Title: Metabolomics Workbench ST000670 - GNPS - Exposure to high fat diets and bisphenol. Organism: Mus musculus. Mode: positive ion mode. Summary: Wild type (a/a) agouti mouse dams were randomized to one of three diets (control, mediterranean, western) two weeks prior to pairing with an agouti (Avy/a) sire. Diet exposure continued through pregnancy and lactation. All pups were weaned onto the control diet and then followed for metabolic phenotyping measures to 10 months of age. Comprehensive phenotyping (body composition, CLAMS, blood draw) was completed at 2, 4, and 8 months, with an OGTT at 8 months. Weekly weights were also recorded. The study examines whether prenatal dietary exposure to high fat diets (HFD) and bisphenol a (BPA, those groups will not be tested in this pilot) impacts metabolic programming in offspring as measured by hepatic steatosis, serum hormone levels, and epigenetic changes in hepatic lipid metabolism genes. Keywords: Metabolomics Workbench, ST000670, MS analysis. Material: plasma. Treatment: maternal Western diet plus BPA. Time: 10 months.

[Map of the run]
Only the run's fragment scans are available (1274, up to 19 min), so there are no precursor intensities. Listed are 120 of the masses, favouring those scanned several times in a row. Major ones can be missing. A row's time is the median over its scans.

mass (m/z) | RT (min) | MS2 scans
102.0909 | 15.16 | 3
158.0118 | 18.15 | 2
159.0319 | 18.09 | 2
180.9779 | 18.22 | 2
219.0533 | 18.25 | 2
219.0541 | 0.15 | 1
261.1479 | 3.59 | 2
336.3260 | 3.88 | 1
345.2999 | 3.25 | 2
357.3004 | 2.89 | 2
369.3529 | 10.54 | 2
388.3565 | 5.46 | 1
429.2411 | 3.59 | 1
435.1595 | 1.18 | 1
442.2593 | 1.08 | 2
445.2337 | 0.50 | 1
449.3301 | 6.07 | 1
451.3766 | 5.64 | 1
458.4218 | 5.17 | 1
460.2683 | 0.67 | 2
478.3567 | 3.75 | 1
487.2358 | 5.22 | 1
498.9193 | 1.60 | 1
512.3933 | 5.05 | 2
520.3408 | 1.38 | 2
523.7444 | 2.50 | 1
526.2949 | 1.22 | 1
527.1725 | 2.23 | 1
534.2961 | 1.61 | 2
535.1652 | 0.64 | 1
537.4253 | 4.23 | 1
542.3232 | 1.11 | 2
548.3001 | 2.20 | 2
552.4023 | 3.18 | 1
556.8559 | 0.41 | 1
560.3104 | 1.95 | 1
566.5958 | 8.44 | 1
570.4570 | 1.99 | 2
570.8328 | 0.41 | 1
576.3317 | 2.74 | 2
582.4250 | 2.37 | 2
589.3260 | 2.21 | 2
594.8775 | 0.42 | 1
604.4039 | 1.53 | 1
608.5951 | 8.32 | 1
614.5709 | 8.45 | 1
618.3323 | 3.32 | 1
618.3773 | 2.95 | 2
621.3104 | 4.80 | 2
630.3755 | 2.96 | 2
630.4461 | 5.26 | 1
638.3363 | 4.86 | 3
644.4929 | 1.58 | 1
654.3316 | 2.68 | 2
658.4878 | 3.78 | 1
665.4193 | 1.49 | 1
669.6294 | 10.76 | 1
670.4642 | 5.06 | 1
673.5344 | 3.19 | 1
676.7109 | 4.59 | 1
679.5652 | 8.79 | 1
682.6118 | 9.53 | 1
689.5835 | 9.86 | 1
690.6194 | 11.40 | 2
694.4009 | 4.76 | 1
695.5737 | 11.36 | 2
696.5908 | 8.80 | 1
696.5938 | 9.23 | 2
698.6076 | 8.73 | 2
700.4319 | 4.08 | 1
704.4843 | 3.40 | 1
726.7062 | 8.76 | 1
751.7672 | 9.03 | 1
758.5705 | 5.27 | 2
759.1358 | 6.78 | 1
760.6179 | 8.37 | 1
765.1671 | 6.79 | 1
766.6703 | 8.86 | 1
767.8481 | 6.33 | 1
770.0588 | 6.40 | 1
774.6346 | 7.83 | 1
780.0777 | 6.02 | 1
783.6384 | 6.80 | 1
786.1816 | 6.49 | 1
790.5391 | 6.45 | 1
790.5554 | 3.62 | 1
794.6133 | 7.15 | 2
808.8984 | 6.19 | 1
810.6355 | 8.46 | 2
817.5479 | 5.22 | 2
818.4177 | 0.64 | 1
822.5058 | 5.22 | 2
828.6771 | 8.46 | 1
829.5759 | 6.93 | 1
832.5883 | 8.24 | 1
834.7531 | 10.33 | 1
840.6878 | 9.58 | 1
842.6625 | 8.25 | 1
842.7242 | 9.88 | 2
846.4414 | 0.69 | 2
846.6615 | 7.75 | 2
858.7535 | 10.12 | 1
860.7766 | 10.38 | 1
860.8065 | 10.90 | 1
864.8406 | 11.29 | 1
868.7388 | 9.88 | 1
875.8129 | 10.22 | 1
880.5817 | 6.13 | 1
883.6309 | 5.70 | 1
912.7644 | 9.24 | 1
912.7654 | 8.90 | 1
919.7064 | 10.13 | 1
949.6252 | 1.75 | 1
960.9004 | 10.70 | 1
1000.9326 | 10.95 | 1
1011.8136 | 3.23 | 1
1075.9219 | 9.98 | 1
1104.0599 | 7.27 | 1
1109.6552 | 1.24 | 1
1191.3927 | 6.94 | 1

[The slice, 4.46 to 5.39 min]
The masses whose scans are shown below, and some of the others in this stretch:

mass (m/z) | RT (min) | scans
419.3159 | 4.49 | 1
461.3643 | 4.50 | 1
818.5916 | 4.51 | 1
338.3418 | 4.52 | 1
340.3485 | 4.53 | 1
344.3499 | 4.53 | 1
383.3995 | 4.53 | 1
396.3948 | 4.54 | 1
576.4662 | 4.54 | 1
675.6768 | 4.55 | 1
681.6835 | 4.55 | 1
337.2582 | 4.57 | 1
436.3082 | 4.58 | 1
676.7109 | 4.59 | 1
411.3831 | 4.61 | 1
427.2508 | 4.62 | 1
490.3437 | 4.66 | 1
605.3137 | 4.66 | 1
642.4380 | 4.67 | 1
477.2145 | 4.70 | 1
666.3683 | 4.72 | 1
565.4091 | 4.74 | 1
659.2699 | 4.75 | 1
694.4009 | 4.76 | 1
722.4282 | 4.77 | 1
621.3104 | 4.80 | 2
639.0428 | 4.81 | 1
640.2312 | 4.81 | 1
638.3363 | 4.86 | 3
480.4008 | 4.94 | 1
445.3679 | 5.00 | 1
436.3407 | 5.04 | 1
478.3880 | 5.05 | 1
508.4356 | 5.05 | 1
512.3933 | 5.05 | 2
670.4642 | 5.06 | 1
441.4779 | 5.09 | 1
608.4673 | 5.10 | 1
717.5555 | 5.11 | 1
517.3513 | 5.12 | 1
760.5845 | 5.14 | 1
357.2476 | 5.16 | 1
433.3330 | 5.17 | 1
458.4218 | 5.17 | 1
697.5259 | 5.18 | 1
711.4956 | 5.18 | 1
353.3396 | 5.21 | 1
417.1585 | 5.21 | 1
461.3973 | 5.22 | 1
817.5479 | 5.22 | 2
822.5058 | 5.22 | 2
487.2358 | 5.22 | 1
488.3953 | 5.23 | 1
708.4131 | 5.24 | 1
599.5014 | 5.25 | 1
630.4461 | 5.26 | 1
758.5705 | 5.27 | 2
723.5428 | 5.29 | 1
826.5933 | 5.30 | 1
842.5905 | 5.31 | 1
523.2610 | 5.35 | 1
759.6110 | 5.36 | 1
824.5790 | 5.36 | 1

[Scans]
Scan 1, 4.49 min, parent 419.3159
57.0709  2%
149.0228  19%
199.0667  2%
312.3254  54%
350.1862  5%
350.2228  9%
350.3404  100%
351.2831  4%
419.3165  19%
The ion is C26H43O4+. This scan alone may not settle the call. Much of the strong signal is not assigned to this ion.

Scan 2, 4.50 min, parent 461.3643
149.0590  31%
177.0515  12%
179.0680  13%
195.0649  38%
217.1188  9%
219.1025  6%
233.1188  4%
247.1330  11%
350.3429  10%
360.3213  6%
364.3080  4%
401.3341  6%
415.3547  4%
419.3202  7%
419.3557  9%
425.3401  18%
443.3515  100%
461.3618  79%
Likely formula C29H48O4 ([M+H]+, ion C29H49O4+).
Candidates for C29H48O4 [M+H]+, with the chance of each:
Cc1c(C)c2c(c(C(=O)O)c1O)CCC(C)(CCCC(C)CCCC(C)CCCC(C)C)O2 (0.17)
Cc1c(O)c(C)c(C(=O)O)c2c1CCC(C)(CCCC(C)CCCC(C)CCCC(C)C)O2 (0.13)
Cc1c(O)c(C(=O)O)c(C)c2c1CCC(C)(CCCC(C)CCCC(C)CCCC(C)C)O2 (in silico) (0.03)
other (0.67)
Peak assignments:
461.3618 C29H49O4+ (precursor)
443.3515 C29H47O3+
425.3401 C29H45O2+
419.3557 C27H47O3+
415.3547 C28H47O2+
247.1330 C15H19O3+
233.1188 C14H17O3+
219.1025 C13H15O3+
195.0649 C10H11O4+
149.0590 C9H9O2+

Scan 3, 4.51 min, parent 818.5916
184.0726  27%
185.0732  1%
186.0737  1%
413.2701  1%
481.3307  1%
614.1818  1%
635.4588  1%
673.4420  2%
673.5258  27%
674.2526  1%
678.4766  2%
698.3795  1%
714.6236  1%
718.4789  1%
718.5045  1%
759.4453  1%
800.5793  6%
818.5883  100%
Ion formula probably C44H85NO10P+. Class: Glycerophospholipids. This scan alone may not settle the call.
Peak assignments:
818.5883 C44H85NO10P+ (precursor)
800.5793 C44H83NO9P+
718.5045 C38H73NO9P+
678.4766 C35H69NO9P+
673.4420 C36H66O9P+
184.0726 C5H15NO4P+

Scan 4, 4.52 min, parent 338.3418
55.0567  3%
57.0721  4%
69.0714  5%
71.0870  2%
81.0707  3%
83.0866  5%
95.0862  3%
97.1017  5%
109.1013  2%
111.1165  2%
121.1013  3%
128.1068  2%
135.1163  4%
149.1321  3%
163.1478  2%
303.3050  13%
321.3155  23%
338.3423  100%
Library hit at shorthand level: FA 22:1 amide | C22H43NO | [M+H]+.
Peak assignments:
338.3423 C22H44NO+ (precursor)
321.3155 C22H41O+
303.3050 C22H39+
163.1478 C12H19+
149.1321 C11H17+
135.1163 C10H15+
128.1068 C7H14NO+
121.1013 C9H13+
111.1165 C8H15+
109.1013 C8H13+
97.1017 C7H13+
95.0862 C7H11+
83.0866 C6H11+
81.0707 C6H9+
71.0870 C5H11+

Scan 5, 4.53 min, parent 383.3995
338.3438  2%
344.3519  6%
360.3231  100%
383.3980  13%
The ion is C24H51N2O+. This scan alone may not settle the call. Much of the strong signal is not assigned to this ion.

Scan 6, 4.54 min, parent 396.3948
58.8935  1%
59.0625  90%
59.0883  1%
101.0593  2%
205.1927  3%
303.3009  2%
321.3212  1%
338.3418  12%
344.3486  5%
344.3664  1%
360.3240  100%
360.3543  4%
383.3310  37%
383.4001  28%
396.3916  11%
Ion formula probably C24H50N3O+. This ion alone may not settle the call. Much of the strong signal is not assigned to this ion.

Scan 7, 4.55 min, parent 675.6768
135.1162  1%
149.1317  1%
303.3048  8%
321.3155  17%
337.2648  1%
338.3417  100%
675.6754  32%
Comes out with scan 4, and together they fit one molecule, C22H43NO, as [M+H]+ there and [2M+H]+ here. That would make the ion C44H87N2O2+.
Peak assignments:
675.6754 C44H87N2O2+ (precursor)
338.3417 C22H44NO+
321.3155 C22H41O+
303.3048 C22H39+

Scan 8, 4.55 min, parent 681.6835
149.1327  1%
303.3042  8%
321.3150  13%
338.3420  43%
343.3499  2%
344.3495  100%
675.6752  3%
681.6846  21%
Tentative formulas, best first: C43H89N2O3+, score 0.50. If right, neutral C43H88N2O3, [M+H]+. Under C43H89N2O3+: assigned ions: 344.3495 C21H46NO2+, 338.3420 C22H44NO+, 321.3150 C22H41O+, 303.3042 C22H39+.

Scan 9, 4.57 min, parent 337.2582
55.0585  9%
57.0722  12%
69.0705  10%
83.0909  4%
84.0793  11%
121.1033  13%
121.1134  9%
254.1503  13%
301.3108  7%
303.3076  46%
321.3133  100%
Fragments with one fitting formula: 84.0793 C5H10N+, 69.0705 C5H9+.

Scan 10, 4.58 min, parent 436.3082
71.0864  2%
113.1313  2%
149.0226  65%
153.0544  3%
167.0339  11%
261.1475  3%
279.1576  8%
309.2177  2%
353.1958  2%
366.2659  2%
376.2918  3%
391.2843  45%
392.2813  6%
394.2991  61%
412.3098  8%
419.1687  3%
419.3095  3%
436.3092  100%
Ion formula probably C25H42NO5+. Possibly formed in the source.
Peak assignments:
436.3092 C25H42NO5+ (precursor)
392.2813 C23H38NO4+
391.2843 C24H39O4+
279.1576 C16H23O4+
261.1475 C16H21O3+
167.0339 C8H7O4+
149.0226 C8H5O3+

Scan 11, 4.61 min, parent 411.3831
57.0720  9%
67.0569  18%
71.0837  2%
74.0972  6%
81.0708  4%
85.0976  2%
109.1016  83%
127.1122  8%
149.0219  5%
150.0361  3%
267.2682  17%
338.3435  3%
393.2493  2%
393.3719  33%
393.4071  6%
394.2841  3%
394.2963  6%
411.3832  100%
The ion is C26H51O3+. Class: Fatty Acyls. This scan alone may not settle the call.
Peak assignments:
411.3832 C26H51O3+ (precursor)
393.3719 C26H49O2+
267.2682 C18H35O+
127.1122 C8H15O+
109.1016 C8H13+
81.0708 C6H9+

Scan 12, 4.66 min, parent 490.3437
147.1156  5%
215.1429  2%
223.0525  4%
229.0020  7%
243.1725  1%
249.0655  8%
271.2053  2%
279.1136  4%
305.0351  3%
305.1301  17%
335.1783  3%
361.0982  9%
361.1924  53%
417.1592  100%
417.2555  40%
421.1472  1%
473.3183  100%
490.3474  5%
Ion formula probably C29H49NO3P+. Class: Benzene and substituted derivatives.
Peak assignments:
490.3474 C29H49NO3P+ (precursor)
473.3183 C29H46O3P+
417.2555 C25H38O3P+
361.1924 C21H30O3P+
305.1301 C17H22O3P+
279.1136 C15H20O3P+
249.0655 C13H14O3P+
147.1156 C11H15+

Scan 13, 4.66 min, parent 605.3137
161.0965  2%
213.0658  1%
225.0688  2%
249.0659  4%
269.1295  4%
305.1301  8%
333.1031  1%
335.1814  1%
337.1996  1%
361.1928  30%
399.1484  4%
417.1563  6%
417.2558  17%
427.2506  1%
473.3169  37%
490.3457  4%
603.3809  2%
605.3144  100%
Ion formula probably C33H51O6P2+. This scan alone may not settle the call.
Candidates for C33H50O6P2 [M+H]+, with the chance of each:
Bis (2,4-di-tert-butylphenyl) pentaerythritol diphosphite, CC(C)(C)c1ccc(OP2OCC3(CO2)COP(Oc2ccc(C(C)(C)C)cc2C(C)(C)C)OC3)c(C(C)(C)C)c1 (0.22)
CC(C)(C)c1cccc(C(C)(C)C)c1OP1OCC2(CO1)COP(Oc1c(C(C)(C)C)cccc1C(C)(C)C)OC2 (0.07)
CC(C)Cc1ccc(OP2OCC3(COP(Oc4ccc(C(C)(C)C)cc4CC(C)C)OC3)CO2)c(C(C)(C)C)c1 (0.05)
other (0.66)
Peak assignments:
605.3144 C33H51O6P2+ (precursor)
473.3169 C29H46O3P+
417.1563 C19H31O6P2+
399.1484 C19H29O5P2+
269.1295 C14H22O3P+
161.0965 C11H13O+

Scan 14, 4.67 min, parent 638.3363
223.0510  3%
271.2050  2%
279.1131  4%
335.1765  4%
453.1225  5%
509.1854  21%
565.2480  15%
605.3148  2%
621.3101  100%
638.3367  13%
Ion formula probably C33H54NO7P2+.
Candidates for C33H50O7P2 [M+NH4]+, with the chance of each:
CC(C)(C)c1ccc(OP2OCC3(CO2)COP(=O)(Oc2ccc(C(C)(C)C)cc2C(C)(C)C)OC3)c(C(C)(C)C)c1 (0.39)
other (0.61)
Peak assignments:
638.3367 C33H54NO7P2+ (precursor)
621.3101 C33H51O7P2+
565.2480 C29H43O7P2+
509.1854 C25H35O7P2+
453.1225 C21H27O7P2+

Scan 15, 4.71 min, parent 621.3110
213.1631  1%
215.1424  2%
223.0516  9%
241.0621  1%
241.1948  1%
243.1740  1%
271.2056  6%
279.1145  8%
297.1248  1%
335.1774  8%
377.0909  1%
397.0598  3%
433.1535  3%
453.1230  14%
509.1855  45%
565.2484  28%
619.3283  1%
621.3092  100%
Likely formula C33H50O7P2 ([M+H]+, ion C33H51O7P2+).
Peak assignments:
621.3092 C33H51O7P2+ (precursor)
565.2484 C29H43O7P2+
509.1855 C25H35O7P2+
453.1230 C21H27O7P2+
433.1535 C19H31O7P2+
397.0598 C17H19O7P2+
271.2056 C19H27O+
223.0516 C11H12O3P+
215.1424 C15H19O+

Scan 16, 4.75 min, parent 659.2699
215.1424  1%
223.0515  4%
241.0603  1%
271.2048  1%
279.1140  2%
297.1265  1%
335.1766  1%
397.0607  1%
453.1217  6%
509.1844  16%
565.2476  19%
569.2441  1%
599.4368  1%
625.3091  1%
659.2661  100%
Appears at about the same time as scan 15, and the two masses fit one molecule, C33H50O7P2, as [M+H]+ there and [M+K]+ here. The ion is then C33H50KO7P2+.
Peak assignments:
659.2661 C33H50KO7P2+ (precursor)
271.2048 C19H27O+

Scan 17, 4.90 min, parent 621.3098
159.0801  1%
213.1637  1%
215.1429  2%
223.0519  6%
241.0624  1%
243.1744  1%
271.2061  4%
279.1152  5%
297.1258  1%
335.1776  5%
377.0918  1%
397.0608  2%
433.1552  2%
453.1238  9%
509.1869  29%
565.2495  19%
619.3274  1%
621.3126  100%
Likely formula C33H50O7P2 ([M+H]+, ion C33H51O7P2+). Class: Benzene and substituted derivatives.
Peak assignments:
621.3126 C33H51O7P2+ (precursor)
565.2495 C29H43O7P2+
509.1869 C25H35O7P2+
453.1238 C21H27O7P2+
433.1552 C19H31O7P2+
397.0608 C17H19O7P2+
271.2061 C19H27O+
223.0519 C11H12O3P+
215.1429 C15H19O+

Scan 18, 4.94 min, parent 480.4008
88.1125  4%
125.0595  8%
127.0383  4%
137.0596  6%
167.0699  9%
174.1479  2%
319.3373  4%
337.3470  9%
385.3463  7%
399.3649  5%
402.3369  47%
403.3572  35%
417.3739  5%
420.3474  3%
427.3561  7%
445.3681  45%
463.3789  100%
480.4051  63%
The ion is C29H54NO4+.
Peak assignments:
480.4051 C29H54NO4+ (precursor)
463.3789 C29H51O4+
445.3681 C29H49O3+
427.3561 C29H47O2+
417.3739 C28H49O2+
403.3572 C27H47O2+
402.3369 C26H44NO2+
399.3649 C28H47O+
385.3463 C27H45O+
337.3470 C23H45O+
167.0699 C9H11O3+
137.0596 C8H9O2+
125.0595 C7H9O2+

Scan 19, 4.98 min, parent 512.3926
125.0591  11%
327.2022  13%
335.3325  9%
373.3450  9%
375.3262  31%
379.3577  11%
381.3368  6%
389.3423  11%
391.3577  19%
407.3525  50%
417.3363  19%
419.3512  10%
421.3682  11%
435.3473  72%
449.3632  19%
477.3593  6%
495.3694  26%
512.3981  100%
Likely formula C29H50O6 ([M+NH4]+, ion C29H54NO6+).
Peak assignments:
512.3981 C29H54NO6+ (precursor)
495.3694 C29H51O6+
477.3593 C29H49O5+
449.3632 C28H49O4+
435.3473 C27H47O4+
421.3682 C27H49O3+
419.3512 C27H47O3+
417.3363 C27H45O3+
407.3525 C26H47O3+
391.3577 C26H47O2+
389.3423 C26H45O2+
381.3368 C24H45O3+
379.3577 C25H47O2+
375.3262 C25H43O2+
373.3450 C26H45O+
335.3325 C23H43O+
125.0591 C7H9O2+

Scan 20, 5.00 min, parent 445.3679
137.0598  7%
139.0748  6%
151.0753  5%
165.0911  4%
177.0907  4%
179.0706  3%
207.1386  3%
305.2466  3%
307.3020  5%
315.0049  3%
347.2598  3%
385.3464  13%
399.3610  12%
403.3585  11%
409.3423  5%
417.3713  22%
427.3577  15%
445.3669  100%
The ion is C29H49O3+.
Peak assignments:
445.3669 C29H49O3+ (precursor)
427.3577 C29H47O2+
417.3713 C28H49O2+
403.3585 C27H47O2+
399.3610 C28H47O+
385.3464 C27H45O+
347.2598 C22H35O3+
307.3020 C21H39O+
305.2466 C20H33O2+
207.1386 C13H19O2+
179.0706 C10H11O3+
177.0907 C11H13O2+
165.0911 C10H13O2+
151.0753 C9H11O2+
139.0748 C8H11O2+
137.0598 C8H9O2+

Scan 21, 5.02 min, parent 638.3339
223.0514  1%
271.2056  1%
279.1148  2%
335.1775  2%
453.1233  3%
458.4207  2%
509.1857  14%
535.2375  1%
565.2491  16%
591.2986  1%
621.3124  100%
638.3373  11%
This mass peaks at the same time as that of scan 15, and the two masses fit one molecule, C33H50O7P2, as [M+H]+ there and [M+NH4]+ here. The ion is then C33H54NO7P2+.
Peak assignments:
638.3373 C33H54NO7P2+ (precursor)
621.3124 C33H51O7P2+
565.2491 C29H43O7P2+
509.1857 C25H35O7P2+

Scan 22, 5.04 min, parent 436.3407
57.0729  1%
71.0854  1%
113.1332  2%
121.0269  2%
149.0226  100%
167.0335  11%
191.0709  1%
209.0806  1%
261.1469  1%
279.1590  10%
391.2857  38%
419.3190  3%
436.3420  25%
Likely formula C26H42O4 ([M+NH4]+, ion C26H46NO4+). This scan alone may not settle the call.
Peak assignments:
436.3420 C26H46NO4+ (precursor)
391.2857 C24H39O4+
279.1590 C16H23O4+
167.0335 C8H7O4+
149.0226 C8H5O3+

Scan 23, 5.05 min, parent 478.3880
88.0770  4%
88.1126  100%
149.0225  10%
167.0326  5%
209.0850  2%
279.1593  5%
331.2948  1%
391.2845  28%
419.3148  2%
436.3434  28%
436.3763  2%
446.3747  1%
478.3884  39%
Ion formula probably C29H52NO4+.
Peak assignments:
478.3884 C29H52NO4+ (precursor)
436.3434 C26H46NO4+
391.2845 C24H39O4+
279.1593 C16H23O4+
167.0326 C8H7O4+
149.0225 C8H5O3+
88.1126 C5H14N+
88.0770 C4H10NO+

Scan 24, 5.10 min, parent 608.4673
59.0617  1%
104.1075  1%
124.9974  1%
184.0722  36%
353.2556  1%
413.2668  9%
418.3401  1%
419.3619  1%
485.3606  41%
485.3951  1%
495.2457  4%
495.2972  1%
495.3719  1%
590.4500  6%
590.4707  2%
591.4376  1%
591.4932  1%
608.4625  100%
LPC 24:0, C32H66NO7P, [M+H]+; lysophosphatidylcholine by its class-specific fragments.
Peak assignments:
608.4625 C32H67NO7P+ (precursor)
590.4500 C32H65NO6P+
485.3606 C24H54O7P+
413.2668 C19H42O7P+
184.0722 C5H15NO4P+

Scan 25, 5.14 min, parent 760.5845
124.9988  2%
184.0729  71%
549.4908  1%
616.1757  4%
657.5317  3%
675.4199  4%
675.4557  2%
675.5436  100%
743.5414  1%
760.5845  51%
PC 34:1, C42H82NO8P, [M+H]+; phosphatidylcholine by its class-specific fragments. Sum composition; the individual chains are not resolved.
Peak assignments:
760.5845 C42H83NO8P+ (precursor)
184.0729 C5H15NO4P+

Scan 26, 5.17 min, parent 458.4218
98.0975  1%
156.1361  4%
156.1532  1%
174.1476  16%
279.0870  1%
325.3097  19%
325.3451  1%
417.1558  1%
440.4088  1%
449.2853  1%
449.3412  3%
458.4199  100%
Likely formula C27H55NO4 ([M+H]+, ion C27H56NO4+). Class: Fatty Acyls.
Candidates for C27H55NO4 [M+H]+, with the chance of each:
CCCCCCCCCCCCCCCCCC(=O)OC(C)CN(CC(C)O)CC(C)O (in silico) (0.10)
other (0.90)
Peak assignments:
458.4199 C27H56NO4+ (precursor)
440.4088 C27H54NO3+
325.3097 C21H41O2+
174.1476 C9H20NO2+
98.0975 C6H12N+

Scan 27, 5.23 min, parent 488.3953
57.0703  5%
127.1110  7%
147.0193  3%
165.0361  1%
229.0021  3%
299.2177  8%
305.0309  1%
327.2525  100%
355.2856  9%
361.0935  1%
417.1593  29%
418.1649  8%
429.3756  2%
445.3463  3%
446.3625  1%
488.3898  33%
Ion formula probably C27H54NO6+.
Peak assignments:
488.3898 C27H54NO6+ (precursor)
355.2856 C21H39O4+
327.2525 C19H35O4+
127.1110 C8H15O+
57.0703 C4H9+

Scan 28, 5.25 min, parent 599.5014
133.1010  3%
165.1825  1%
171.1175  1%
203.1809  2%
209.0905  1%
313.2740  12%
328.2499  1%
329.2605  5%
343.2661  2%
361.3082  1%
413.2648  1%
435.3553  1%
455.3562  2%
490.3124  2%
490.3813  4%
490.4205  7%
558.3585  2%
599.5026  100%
Fragments with one fitting formula: 171.1175 C13H15+, 133.1010 C10H13+.

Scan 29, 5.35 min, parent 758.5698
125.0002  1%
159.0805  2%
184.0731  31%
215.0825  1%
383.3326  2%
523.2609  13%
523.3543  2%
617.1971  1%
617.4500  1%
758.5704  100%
Level 3: PC 34:2 | C42H80NO8P | [M+H]+.
Peak assignments:
758.5704 C42H81NO8P+ (precursor)
383.3326 C27H43O+
184.0731 C5H15NO4P+
159.0805 C11H11O+

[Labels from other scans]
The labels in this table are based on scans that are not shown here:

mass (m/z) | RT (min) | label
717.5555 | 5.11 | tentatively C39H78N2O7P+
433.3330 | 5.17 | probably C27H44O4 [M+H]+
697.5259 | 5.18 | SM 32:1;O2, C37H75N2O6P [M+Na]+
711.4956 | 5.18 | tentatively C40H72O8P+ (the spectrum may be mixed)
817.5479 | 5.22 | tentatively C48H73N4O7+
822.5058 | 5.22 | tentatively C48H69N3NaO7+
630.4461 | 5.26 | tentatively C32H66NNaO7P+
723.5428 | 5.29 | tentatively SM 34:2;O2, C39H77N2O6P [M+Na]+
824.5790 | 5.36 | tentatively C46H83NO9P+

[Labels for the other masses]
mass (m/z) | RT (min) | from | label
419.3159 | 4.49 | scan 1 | probably C26H43O4+ (the spectrum may be mixed)
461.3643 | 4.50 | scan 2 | probably C29H48O4 [M+H]+
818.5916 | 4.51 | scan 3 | tentatively C44H85NO10P+
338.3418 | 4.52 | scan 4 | putatively FA 22:1 amide, C22H43NO [M+H]+, usually a lab contaminant
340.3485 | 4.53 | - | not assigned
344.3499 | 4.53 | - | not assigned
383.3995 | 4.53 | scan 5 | probably C24H51N2O+ (the spectrum may be mixed)
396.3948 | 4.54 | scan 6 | tentatively C24H50N3O+ (the spectrum may be mixed)
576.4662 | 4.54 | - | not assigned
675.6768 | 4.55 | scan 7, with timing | probably [2M+H]+ of the molecule that gives 338.3418 (putatively FA 22:1 amide), usually a lab contaminant
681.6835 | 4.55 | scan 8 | not assigned
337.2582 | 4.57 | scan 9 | not assigned
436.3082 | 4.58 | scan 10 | tentatively C25H42NO5+
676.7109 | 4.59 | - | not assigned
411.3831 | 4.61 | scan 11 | probably C26H51O3+
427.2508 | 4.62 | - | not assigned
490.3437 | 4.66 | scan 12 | tentatively C29H49NO3P+
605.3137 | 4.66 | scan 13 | tentatively C33H51O6P2+
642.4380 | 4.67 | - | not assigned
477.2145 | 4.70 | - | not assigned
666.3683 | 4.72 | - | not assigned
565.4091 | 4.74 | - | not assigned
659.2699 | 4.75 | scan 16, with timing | probably [M+K]+ of the molecule that gives 621.3104 (C33H50O7P2)
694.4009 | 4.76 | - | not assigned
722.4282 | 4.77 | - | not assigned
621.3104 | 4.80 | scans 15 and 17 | probably C33H50O7P2 [M+H]+
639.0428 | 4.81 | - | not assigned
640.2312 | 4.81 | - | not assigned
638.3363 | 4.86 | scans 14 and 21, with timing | probably [M+NH4]+ of the molecule that gives 621.3104 (C33H50O7P2)
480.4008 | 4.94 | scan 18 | C29H54NO4+
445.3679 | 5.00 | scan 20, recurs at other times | C29H49O3+ (perhaps background, or a peak's tail)
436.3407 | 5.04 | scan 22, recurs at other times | probably C26H42O4 [M+NH4]+ (perhaps background, or a peak's tail)
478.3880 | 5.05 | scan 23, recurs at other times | tentatively C29H52NO4+ (perhaps background, or a peak's tail)
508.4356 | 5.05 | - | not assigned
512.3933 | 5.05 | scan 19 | probably C29H50O6 [M+NH4]+
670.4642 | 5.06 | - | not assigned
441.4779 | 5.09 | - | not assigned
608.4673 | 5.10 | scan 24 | LPC 24:0, C32H66NO7P [M+H]+
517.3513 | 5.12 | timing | probably [M+Na]+ of the molecule that gives 512.3933 (C29H50O6)
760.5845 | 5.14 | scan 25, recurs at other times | PC 34:1, C42H82NO8P [M+H]+ (perhaps background, or a peak's tail)
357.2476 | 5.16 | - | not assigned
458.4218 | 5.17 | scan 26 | probably C27H55NO4 [M+H]+
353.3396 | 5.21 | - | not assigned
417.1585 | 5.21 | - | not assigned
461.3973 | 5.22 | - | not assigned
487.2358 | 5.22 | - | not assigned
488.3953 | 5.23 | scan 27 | tentatively C27H54NO6+
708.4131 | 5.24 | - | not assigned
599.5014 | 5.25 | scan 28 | not assigned
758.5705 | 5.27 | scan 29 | PC 34:2, C42H80NO8P [M+H]+
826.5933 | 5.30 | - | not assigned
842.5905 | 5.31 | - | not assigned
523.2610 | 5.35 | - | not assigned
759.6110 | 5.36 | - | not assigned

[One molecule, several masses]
- At 4.52 min, 2 masses probably come from one molecule, putatively FA 22:1 amide (C22H43NO), usually a lab contaminant: 338.3418 [M+H]+ and 675.6768 [2M+H]+.
- At 4.80 min, 3 masses probably come from one molecule, C33H50O7P2: 621.3104 [M+H]+, 638.3363 [M+NH4]+ and 659.2699 [M+K]+.
- At 5.05 min, 2 masses probably come from one molecule, C29H50O6: 512.3933 [M+NH4]+ and 517.3513 [M+Na]+.